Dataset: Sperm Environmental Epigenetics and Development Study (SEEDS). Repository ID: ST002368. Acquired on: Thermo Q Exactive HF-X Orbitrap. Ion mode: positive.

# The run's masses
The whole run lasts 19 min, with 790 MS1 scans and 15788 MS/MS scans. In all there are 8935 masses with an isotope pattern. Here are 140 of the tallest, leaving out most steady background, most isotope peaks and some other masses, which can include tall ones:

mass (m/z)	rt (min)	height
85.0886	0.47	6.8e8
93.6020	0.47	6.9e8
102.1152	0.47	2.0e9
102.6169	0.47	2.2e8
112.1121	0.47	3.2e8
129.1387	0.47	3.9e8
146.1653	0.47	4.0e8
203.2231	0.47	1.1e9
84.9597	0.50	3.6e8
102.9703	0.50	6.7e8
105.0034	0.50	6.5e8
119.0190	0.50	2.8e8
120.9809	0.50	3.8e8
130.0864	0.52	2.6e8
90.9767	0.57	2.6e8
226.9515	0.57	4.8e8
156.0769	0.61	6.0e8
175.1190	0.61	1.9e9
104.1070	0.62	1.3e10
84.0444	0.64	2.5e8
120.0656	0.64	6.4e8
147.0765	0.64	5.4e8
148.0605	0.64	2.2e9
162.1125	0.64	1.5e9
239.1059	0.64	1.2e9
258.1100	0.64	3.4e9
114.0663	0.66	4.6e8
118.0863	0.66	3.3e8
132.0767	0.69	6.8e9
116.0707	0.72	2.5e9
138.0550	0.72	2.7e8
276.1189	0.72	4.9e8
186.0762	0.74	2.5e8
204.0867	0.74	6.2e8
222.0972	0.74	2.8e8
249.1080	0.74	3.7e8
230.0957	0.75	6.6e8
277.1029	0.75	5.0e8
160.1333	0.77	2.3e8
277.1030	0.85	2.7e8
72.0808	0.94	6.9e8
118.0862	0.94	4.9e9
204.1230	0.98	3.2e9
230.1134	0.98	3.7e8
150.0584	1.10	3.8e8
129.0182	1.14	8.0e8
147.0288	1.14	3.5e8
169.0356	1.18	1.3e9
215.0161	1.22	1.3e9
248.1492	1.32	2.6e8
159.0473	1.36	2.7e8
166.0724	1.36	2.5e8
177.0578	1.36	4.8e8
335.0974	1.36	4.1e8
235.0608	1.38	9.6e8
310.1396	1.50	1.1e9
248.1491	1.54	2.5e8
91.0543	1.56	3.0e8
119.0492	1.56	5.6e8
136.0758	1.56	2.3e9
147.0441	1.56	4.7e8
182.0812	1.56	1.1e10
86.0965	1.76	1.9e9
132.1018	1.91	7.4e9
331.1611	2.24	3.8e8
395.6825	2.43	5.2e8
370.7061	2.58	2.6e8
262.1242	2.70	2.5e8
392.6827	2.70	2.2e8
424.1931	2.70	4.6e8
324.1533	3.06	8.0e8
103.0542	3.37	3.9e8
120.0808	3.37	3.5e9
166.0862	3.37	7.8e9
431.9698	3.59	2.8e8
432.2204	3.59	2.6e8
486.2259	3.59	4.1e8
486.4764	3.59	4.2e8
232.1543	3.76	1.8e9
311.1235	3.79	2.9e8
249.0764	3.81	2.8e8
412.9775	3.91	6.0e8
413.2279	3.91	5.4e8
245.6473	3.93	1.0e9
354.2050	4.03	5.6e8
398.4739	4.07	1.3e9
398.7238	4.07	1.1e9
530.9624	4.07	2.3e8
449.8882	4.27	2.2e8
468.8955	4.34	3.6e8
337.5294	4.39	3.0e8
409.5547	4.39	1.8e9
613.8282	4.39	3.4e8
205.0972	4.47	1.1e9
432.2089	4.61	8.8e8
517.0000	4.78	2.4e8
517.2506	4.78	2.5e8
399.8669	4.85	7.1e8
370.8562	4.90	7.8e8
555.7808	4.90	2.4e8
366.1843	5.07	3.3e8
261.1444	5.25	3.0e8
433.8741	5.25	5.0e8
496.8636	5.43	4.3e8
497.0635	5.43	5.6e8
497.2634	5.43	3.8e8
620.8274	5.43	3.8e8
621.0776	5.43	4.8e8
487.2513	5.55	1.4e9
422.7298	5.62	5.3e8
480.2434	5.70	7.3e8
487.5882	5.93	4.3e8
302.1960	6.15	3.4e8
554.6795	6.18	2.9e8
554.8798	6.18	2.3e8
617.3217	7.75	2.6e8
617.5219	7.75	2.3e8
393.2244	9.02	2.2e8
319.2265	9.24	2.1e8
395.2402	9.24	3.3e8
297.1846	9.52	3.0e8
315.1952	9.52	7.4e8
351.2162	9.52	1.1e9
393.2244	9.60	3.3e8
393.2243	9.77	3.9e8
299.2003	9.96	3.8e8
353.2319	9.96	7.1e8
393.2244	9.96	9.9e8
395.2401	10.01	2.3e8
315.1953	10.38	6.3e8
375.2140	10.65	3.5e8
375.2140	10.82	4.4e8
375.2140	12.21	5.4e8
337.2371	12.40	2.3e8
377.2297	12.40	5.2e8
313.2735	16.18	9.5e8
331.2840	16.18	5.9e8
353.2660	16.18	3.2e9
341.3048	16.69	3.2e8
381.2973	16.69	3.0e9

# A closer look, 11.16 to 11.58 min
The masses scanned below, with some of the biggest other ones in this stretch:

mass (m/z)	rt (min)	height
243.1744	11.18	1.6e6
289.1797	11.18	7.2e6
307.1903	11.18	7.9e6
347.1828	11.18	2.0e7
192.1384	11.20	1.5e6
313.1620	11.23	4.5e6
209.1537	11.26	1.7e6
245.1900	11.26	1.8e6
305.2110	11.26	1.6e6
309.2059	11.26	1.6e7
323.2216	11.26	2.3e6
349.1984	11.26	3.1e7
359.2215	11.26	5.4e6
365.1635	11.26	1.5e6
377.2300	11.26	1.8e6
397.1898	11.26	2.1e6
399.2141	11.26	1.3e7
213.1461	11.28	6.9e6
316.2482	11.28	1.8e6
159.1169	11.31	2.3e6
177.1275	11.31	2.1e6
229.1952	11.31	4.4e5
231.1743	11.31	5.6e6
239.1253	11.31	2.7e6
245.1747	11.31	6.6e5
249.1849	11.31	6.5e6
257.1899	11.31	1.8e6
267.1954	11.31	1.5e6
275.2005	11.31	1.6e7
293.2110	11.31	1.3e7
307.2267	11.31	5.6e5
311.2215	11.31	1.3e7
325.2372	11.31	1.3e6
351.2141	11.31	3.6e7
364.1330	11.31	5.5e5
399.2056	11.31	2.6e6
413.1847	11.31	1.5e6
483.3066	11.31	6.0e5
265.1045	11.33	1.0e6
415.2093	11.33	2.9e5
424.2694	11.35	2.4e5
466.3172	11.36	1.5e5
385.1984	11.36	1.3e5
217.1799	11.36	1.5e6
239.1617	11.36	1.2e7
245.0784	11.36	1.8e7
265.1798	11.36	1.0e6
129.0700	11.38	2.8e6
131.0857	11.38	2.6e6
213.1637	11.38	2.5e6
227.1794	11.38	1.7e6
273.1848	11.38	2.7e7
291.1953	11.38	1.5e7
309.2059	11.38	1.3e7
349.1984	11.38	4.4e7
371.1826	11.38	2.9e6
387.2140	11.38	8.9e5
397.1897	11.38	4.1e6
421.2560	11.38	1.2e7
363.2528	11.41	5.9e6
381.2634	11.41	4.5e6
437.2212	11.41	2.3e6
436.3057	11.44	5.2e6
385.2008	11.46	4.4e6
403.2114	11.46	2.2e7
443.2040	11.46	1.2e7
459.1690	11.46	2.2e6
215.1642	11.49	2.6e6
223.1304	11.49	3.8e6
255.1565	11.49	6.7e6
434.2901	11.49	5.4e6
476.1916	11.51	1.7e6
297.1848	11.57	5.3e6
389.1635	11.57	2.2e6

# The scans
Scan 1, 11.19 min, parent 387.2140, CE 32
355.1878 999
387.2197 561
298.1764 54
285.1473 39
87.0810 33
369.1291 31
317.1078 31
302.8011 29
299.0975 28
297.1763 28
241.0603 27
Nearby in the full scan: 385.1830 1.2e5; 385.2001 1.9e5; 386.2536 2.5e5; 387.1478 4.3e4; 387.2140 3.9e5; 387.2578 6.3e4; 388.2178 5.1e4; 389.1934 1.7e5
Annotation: Mass differences fit CH4O to 355.1878. Formula candidates: C21H32NaO5+ 0.18. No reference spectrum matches.

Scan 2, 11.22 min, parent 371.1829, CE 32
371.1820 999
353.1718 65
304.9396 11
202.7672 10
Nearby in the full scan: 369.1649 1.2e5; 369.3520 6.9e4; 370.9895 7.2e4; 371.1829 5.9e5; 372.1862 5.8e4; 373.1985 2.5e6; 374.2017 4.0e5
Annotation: Composition C20H28NaO5+; not identified further. (p = 0.91)

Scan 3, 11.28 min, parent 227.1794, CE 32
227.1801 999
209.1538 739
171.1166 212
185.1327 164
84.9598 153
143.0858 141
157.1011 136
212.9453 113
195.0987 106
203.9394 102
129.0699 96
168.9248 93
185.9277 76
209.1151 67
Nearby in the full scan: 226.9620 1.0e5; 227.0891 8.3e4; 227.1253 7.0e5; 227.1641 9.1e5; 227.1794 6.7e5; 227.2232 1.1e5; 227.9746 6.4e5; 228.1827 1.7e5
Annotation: Composition C17H23+; not identified further. This scan alone may not settle the call. The spectrum may be mixed.

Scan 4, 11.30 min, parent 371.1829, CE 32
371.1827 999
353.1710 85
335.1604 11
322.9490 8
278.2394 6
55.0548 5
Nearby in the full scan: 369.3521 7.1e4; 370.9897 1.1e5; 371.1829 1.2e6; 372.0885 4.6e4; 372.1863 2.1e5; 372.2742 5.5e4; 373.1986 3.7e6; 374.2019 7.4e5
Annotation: Ion formula probably C20H28NaO5+.

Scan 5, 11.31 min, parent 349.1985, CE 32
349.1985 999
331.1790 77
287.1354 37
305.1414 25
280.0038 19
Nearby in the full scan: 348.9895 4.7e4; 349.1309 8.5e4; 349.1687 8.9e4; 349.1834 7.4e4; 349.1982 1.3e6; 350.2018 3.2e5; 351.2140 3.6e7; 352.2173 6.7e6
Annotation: Ion formula probably C18H30NaO5+. This scan alone may not settle the call.

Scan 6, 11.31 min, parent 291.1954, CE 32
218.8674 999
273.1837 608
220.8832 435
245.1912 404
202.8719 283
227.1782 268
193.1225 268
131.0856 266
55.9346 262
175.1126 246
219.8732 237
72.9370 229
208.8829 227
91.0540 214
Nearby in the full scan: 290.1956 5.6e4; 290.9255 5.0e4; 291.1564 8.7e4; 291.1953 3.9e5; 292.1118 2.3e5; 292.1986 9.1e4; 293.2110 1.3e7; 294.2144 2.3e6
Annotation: Mass differences fit CH2O2 to 245.1912. Fragments with one fitting formula: 131.0856 C10H11+, 91.0540 C7H7+. Commonly read as 91.0540 (benzyl or tropylium), though other structures fit. Formula: undetermined. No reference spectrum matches.

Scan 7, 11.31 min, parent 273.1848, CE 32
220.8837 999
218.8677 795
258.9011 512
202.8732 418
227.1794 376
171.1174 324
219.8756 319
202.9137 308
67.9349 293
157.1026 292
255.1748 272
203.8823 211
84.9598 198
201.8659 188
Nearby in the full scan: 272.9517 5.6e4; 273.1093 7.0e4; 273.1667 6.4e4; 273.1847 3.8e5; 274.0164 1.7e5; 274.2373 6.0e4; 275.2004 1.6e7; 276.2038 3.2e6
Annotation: Mass differences fit H2O to 255.1748, CH2O2 to 227.1794. Fragments with one fitting formula: 171.1174 C13H15+. Formula: undetermined. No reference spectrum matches.

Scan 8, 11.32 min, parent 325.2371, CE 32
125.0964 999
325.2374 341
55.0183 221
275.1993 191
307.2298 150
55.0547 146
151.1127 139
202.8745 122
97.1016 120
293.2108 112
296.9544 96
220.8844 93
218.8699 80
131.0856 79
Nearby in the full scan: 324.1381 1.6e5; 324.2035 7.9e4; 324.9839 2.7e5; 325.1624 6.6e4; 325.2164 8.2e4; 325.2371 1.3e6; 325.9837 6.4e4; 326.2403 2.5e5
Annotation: Mass differences fit CH4O to 293.2108. Fragments: 293.2108 C18H29O3+, 151.1127 C10H15O+, 125.0964 C8H13O+, 97.1016 C7H13+, 55.0547 C4H7+, 55.0183 C3H3O+. Tentatively the lipid FA 18:3;O2 methyl ester (C19H32O4, [M+H]+). (p = 0.55)

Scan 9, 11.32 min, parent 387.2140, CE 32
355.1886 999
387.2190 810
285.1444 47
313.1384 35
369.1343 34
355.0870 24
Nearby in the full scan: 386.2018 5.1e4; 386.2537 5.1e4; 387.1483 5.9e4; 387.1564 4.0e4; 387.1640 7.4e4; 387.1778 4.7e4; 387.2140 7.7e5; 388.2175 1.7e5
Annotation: Mass differences fit CH4O to 355.1886. Formula candidates: C16H36O8P+ 0.53. Top candidate: [M+H]+ of C16H35O8P. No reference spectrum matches.

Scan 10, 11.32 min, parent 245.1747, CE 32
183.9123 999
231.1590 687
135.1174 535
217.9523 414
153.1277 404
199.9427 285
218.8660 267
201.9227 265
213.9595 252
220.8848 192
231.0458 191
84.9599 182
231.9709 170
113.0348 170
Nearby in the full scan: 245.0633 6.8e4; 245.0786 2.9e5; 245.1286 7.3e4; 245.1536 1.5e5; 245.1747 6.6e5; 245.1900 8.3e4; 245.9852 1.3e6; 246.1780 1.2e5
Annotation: Fragments with one fitting formula: 153.1277 C10H17O+. Formula: undetermined. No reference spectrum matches. The spectrum may be mixed.

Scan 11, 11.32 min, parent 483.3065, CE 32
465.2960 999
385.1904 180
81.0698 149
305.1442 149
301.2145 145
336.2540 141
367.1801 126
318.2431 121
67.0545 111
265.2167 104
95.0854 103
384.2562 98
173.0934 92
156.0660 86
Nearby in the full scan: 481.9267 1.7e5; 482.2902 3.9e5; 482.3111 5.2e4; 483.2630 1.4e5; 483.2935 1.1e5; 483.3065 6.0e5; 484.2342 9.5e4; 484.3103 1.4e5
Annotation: Mass differences fit H2O to 465.2960. Ion formula probably C25H43N2O7+. (p = 0.58)

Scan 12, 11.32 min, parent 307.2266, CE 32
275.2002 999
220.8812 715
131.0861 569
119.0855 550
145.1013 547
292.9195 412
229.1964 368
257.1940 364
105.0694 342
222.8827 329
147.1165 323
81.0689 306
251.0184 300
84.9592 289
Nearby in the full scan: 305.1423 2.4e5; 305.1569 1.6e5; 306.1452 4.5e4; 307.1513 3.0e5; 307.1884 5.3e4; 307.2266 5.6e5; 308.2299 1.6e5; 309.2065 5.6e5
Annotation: Comes out with scan 8, and together they fit one molecule, C19H32O4, as [M+H]+ there and [M+H-H2O]+ here. Going by this scan only: Mass differences fit CH4O to 275.2002. Fragments with one fitting formula: 147.1165 C11H15+, 145.1013 C11H13+, 131.0861 C10H11+, 119.0855 C9H11+, 105.0694 C8H9+. Formula: undetermined. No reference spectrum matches.

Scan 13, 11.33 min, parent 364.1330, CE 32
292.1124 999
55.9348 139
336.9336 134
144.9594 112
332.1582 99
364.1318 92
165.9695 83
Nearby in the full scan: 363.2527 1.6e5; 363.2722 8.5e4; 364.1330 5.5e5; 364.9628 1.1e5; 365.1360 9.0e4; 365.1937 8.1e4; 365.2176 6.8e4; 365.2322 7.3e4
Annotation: Probably not a sample metabolite as such: iron adduct ion, FeC15H31NO3Cl+. (p = 0.55)

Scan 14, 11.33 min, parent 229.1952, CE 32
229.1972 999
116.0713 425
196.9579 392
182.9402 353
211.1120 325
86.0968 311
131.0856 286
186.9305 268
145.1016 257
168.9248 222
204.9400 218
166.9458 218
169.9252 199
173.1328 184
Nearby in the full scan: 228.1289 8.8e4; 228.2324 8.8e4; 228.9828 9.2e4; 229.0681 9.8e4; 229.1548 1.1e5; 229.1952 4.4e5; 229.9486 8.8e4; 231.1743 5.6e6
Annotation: Mass differences fit C4H8 to 173.1328. Fragments with one fitting formula: 173.1328 C13H17+, 145.1016 C11H13+, 131.0856 C10H11+. Formula: undetermined. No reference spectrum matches. The spectrum may be mixed.

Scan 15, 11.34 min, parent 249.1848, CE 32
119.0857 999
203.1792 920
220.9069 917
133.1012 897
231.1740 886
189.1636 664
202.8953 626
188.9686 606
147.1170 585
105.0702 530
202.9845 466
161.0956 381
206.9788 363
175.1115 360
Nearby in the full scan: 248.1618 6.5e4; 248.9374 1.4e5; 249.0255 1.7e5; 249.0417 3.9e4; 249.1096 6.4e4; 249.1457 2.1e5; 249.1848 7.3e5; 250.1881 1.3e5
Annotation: Mass differences fit H2O to 231.1740, CH2O2 to 203.1792, C2H4O2 to 189.1636. Fragments with one fitting formula: 147.1170 C11H15+, 133.1012 C10H13+, 119.0857 C9H11+, 105.0702 C8H9+. Formula: undetermined. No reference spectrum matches.

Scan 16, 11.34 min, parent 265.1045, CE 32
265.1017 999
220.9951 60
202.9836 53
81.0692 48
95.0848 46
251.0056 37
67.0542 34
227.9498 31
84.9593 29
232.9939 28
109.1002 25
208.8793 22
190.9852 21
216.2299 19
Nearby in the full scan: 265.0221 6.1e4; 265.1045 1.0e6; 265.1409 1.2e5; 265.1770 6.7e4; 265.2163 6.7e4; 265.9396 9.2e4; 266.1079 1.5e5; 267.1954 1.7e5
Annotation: Fragments with one fitting formula: 67.0542 C5H7+. Formula: undetermined. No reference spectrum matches.

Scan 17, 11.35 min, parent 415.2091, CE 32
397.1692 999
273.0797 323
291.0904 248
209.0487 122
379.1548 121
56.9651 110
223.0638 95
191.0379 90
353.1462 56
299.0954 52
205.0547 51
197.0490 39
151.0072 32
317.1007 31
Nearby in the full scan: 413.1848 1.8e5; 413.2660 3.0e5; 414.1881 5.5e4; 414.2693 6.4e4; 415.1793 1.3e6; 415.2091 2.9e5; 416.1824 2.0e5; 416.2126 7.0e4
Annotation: Ion formula probably C22H32NaO6+. Another ion of the same compound would help confirm this. The spectrum may be mixed.

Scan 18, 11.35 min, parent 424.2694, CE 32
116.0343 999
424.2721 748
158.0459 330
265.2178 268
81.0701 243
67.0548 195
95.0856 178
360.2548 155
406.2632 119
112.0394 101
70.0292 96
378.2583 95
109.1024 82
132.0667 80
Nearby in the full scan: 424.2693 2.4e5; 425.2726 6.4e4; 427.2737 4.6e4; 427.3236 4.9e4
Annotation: Fragments: 158.0459 C6H8NO4+, 116.0343 C4H6NO3+, 81.0701 C6H9+, 67.0548 C5H7+. C23H38NO6+; most likely C23H37NO6 as [M+H]+. No structure assigned. (p = 0.74)

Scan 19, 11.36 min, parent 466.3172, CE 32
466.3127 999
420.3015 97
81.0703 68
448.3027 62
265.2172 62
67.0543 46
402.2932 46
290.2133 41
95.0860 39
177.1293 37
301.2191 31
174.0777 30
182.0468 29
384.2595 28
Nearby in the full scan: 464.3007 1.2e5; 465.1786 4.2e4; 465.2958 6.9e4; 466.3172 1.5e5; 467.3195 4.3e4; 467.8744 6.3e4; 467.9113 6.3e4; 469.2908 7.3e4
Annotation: Fragments with one fitting formula: 174.0777 C8H8N5+, 95.0860 C7H11+, 81.0703 C6H9+, 67.0543 C5H7+. Formula: undetermined. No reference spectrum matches.

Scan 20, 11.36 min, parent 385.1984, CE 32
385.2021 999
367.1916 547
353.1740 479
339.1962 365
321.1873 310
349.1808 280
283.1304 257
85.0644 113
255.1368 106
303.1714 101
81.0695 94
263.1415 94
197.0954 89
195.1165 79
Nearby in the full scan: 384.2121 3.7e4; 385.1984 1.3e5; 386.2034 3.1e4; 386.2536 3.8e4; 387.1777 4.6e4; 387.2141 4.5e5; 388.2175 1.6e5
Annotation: Fragments with one fitting formula: 81.0695 C6H9+. Formula: undetermined. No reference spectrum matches.

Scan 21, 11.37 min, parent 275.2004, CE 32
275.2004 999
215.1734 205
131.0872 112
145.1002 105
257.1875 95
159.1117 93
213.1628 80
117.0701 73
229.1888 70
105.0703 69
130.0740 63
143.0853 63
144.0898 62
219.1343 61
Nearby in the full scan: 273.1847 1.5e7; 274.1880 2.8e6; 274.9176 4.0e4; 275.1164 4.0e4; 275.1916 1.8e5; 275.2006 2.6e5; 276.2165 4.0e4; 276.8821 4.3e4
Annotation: Ion formula probably C18H27O2+. This scan alone may not settle the call. The spectrum may be mixed.

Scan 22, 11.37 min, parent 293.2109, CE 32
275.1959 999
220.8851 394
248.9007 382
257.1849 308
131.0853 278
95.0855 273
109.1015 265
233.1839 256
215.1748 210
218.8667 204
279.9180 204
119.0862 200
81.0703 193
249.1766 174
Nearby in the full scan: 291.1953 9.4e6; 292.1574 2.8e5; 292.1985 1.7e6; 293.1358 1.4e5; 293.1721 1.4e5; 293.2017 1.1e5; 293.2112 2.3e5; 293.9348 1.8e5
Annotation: Fragments with one fitting formula: 131.0853 C10H11+, 119.0862 C9H11+, 109.1015 C8H13+, 95.0855 C7H11+, 81.0703 C6H9+. Formula: undetermined. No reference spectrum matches. The spectrum may be mixed.

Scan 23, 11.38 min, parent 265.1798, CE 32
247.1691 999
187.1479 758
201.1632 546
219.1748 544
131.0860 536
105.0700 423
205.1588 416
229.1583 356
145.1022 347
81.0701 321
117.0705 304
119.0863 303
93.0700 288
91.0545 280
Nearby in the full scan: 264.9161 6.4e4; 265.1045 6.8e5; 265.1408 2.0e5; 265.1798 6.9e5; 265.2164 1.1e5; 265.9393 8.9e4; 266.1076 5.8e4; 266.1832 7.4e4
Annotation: Mass differences fit H2O to 247.1691, CH2O2 to 219.1748, C2H4O2 to 205.1588, CH2O2 + H2O to 201.1632. Formula candidates: C16H25O3+ 0.97. Assuming C16H25O3+: fragment formulas: 247.1691 C16H23O2+, 219.1748 C15H23O+, 201.1632 C15H21+, 187.1479 C14H19+, 131.0860 C10H11+, 105.0700 C8H9+. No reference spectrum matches. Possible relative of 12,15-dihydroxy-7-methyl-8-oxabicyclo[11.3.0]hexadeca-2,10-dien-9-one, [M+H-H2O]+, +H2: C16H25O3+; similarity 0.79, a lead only. The spectrum may be mixed.

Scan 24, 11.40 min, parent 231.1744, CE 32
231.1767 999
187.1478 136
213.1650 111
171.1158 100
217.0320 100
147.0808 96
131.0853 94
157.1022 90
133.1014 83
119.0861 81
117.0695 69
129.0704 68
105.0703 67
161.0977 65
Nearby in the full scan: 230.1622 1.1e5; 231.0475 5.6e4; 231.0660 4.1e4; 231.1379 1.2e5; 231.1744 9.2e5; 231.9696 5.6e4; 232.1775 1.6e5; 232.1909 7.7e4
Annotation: Mass differences fit H2O to 213.1650. Fragments with one fitting formula: 133.1014 C10H13+, 131.0853 C10H11+, 129.0704 C10H9+, 119.0861 C9H11+, 117.0695 C9H9+. Formula: undetermined. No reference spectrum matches.

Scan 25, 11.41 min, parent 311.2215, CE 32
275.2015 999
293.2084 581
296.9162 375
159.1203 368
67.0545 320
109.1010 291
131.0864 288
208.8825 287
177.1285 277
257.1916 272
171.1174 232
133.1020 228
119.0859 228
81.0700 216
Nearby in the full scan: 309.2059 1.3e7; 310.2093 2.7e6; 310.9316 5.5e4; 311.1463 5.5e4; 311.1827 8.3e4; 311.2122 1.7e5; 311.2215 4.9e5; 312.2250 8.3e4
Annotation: Mass differences fit 2 H2O to 275.2015. Fragments with one fitting formula: 119.0859 C9H11+, 109.1010 C8H13+, 81.0700 C6H9+, 67.0545 C5H7+. Formula: undetermined. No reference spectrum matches.

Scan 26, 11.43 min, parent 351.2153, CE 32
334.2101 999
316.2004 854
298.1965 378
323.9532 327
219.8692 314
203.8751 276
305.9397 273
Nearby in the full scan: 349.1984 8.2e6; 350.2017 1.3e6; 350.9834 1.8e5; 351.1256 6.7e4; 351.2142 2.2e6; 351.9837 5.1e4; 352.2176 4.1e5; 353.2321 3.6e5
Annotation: Composition C20H31O5+; not identified further. This scan alone may not settle the call. Much of the strong signal is not assigned to this ion.

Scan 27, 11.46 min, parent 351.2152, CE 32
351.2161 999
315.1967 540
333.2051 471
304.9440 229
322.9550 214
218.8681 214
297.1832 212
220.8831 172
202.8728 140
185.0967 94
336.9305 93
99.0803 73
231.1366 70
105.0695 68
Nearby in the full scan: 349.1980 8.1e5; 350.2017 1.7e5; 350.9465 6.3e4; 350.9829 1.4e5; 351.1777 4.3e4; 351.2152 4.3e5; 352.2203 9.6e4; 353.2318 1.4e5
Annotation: Mass differences fit H2O to 333.2051, 3 H2O to 297.1832. C20H31O5+; most likely C20H30O5 as [M+H]+. No structure assigned. (p = 0.76).
Ranked candidates for C20H30O5 [M+H]+: 19-hydroxy-PGB2, CC(O)CCCC(O)C=CC1=C(CC=CCCCC(=O)O)C(=O)CC1 0.12; not listed 0.88

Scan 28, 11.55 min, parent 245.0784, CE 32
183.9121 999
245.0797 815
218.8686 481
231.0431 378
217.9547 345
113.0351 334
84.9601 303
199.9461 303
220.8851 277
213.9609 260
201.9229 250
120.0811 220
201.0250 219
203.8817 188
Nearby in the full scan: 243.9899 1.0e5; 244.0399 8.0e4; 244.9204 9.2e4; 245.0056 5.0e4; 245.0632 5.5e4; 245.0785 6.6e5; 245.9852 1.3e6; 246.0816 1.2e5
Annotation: Mass differences fit C5H8O4 to 113.0351. Fragments with one fitting formula: 113.0351 C4H5N2O2+. Formula: undetermined. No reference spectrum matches.

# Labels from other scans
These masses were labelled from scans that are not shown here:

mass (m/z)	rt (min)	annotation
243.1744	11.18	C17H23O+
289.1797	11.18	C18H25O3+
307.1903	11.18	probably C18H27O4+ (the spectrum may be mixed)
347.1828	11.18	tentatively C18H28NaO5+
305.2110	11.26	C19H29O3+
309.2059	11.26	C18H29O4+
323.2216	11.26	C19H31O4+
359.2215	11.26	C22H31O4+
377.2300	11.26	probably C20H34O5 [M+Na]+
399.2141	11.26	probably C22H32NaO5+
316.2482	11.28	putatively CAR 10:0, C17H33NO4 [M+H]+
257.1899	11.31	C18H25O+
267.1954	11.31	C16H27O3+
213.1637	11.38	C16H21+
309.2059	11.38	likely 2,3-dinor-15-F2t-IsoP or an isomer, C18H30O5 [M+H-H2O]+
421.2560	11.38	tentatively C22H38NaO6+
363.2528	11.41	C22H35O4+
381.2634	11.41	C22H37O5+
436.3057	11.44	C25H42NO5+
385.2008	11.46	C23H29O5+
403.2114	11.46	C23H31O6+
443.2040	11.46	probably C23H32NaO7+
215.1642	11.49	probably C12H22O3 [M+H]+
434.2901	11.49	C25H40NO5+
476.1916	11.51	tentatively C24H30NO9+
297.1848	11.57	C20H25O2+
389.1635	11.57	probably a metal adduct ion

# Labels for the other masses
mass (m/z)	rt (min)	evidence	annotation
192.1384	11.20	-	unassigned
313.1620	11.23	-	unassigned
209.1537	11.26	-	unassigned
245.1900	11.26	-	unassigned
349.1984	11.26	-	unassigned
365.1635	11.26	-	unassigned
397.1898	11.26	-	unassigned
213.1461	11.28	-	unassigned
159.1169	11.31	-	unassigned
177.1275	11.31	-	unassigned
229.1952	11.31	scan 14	unassigned
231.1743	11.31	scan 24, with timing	probably [M+H-2H2O]+ of the molecule that gives 267.1954 (C16H26O3)
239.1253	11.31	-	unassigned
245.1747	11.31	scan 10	unassigned
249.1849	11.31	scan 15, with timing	probably [M+H-H2O]+ of the molecule that gives 267.1954 (C16H26O3)
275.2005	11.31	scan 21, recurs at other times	tentatively C18H27O2+ (the spectrum may be mixed) (perhaps background, or a peak's tail)
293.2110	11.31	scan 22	unassigned
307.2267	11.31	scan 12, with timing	probably [M+H-H2O]+ of the molecule that gives 325.2372 (tentatively FA 18:3;O2 methyl ester)
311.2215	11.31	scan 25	unassigned
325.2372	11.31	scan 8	tentatively FA 18:3;O2 methyl ester, C19H32O4 [M+H]+
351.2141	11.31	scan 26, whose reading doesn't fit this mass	unassigned
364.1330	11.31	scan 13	probably an iron adduct ion
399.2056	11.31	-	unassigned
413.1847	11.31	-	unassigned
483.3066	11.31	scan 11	tentatively C25H43N2O7+
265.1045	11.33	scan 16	unassigned
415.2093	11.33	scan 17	tentatively C22H32NaO6+ (the spectrum may be mixed)
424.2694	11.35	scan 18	probably C23H37NO6 [M+H]+
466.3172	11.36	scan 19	unassigned
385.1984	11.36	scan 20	unassigned
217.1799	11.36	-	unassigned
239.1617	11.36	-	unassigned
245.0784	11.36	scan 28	unassigned
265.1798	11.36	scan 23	unassigned
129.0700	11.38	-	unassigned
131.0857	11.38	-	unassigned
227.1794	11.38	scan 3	probably C17H23+ (the spectrum may be mixed)
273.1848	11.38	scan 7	unassigned
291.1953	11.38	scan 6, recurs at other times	unassigned (perhaps background, or a peak's tail)
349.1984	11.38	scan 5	tentatively C18H30NaO5+
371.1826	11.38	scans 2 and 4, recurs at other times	C20H28NaO5+ (perhaps background, or a peak's tail)
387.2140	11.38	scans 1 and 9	unassigned
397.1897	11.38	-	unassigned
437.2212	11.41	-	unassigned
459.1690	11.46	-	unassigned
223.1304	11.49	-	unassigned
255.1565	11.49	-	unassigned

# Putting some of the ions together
- At 11.31 min, 2 masses probably come from one molecule, tentatively FA 18:3;O2 methyl ester (C19H32O4): 325.2372 [M+H]+ and 307.2267 [M+H-H2O]+.
- At 11.31 min, 3 masses probably come from one molecule, C16H26O3: 267.1954 [M+H]+, 249.1849 [M+H-H2O]+ and 231.1743 [M+H-2H2O]+.